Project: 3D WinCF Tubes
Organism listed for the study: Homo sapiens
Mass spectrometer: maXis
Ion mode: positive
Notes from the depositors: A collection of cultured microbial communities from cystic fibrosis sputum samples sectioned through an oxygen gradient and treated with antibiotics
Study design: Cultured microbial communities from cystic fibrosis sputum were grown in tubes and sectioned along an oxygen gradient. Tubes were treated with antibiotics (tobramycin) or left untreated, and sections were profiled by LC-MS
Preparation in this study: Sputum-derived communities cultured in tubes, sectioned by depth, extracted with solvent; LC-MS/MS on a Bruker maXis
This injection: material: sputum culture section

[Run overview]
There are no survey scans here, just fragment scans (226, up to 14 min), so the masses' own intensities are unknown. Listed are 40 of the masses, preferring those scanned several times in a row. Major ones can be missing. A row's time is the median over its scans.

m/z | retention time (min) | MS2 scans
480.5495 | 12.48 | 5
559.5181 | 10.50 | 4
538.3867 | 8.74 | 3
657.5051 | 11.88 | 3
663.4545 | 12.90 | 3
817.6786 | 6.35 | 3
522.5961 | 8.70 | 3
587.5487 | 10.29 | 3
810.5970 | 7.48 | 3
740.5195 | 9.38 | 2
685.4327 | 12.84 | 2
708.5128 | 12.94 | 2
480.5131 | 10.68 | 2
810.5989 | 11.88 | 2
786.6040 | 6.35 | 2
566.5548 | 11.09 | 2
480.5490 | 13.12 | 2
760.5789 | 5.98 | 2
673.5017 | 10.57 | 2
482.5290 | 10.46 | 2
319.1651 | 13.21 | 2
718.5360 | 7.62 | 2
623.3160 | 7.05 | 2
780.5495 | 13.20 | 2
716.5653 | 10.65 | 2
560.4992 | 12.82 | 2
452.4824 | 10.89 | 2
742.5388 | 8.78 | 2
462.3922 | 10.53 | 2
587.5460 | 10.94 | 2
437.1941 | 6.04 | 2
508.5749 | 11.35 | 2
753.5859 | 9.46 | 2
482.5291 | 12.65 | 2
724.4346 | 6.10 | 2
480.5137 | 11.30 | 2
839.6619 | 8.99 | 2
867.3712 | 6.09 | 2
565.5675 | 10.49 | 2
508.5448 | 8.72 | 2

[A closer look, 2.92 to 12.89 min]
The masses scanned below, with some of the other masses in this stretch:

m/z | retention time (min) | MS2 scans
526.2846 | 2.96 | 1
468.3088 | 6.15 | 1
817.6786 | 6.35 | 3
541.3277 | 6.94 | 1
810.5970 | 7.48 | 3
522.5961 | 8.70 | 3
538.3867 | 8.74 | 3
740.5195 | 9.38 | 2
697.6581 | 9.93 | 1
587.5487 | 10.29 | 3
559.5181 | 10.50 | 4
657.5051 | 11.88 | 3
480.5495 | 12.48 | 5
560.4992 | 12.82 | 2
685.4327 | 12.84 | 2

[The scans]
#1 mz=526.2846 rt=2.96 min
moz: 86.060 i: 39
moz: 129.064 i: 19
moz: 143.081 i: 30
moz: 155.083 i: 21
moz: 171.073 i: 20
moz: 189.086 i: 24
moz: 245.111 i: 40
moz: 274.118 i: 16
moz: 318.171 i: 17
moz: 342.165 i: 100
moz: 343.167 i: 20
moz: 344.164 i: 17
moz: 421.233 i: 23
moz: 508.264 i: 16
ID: Small ions: 86.060 C4H8NO+.

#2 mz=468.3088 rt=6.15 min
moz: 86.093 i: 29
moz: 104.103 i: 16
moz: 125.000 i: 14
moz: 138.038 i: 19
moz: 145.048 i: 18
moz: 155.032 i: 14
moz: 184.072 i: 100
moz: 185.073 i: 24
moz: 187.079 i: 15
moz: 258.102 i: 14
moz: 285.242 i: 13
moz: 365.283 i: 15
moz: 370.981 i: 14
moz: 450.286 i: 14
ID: Ion formula C22H47NO7P+; adduct and structure open.

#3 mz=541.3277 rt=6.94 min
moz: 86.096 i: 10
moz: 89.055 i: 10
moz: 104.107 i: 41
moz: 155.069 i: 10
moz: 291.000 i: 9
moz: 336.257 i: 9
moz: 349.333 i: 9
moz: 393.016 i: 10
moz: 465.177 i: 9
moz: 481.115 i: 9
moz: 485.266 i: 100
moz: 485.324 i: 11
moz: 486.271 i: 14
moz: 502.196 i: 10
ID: Neutral losses: C4H8 to 485.266. Small ions: 104.107 C5H14NO+, 86.096 C5H12N+. Possible markers: 104.107 (choline).

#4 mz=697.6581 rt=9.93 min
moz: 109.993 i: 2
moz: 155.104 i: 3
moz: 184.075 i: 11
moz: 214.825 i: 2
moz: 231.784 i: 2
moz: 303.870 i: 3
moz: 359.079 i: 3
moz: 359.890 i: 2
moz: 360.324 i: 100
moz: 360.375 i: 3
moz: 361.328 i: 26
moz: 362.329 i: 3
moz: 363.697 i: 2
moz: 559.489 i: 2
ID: Best ion formula, uncertain: C44H86N2NaO2+. This ion alone may not settle the call. (p = 0.66)

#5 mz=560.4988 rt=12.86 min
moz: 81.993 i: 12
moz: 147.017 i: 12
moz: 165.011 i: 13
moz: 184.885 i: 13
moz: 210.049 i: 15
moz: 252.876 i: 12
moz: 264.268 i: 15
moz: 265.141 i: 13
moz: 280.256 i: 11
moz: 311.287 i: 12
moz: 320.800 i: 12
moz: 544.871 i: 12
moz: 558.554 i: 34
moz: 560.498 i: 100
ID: Ion formula C34H67NNaO3+; adduct and structure open. This ion alone may not settle the call.

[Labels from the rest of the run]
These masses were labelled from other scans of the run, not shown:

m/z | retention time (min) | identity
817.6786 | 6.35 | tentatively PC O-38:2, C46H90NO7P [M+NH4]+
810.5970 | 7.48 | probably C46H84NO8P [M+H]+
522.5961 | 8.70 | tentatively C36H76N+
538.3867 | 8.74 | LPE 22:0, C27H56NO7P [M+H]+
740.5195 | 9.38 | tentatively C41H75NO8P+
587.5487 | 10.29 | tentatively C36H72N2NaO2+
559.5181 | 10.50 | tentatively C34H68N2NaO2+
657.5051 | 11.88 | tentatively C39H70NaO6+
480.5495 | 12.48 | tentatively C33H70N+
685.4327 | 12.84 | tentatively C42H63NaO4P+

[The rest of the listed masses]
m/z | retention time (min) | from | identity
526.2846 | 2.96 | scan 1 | no label
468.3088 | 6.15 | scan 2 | probably C22H47NO7P+
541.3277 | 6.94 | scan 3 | no label
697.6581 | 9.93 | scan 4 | tentatively C44H86N2NaO2+
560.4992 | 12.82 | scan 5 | probably C34H67NNaO3+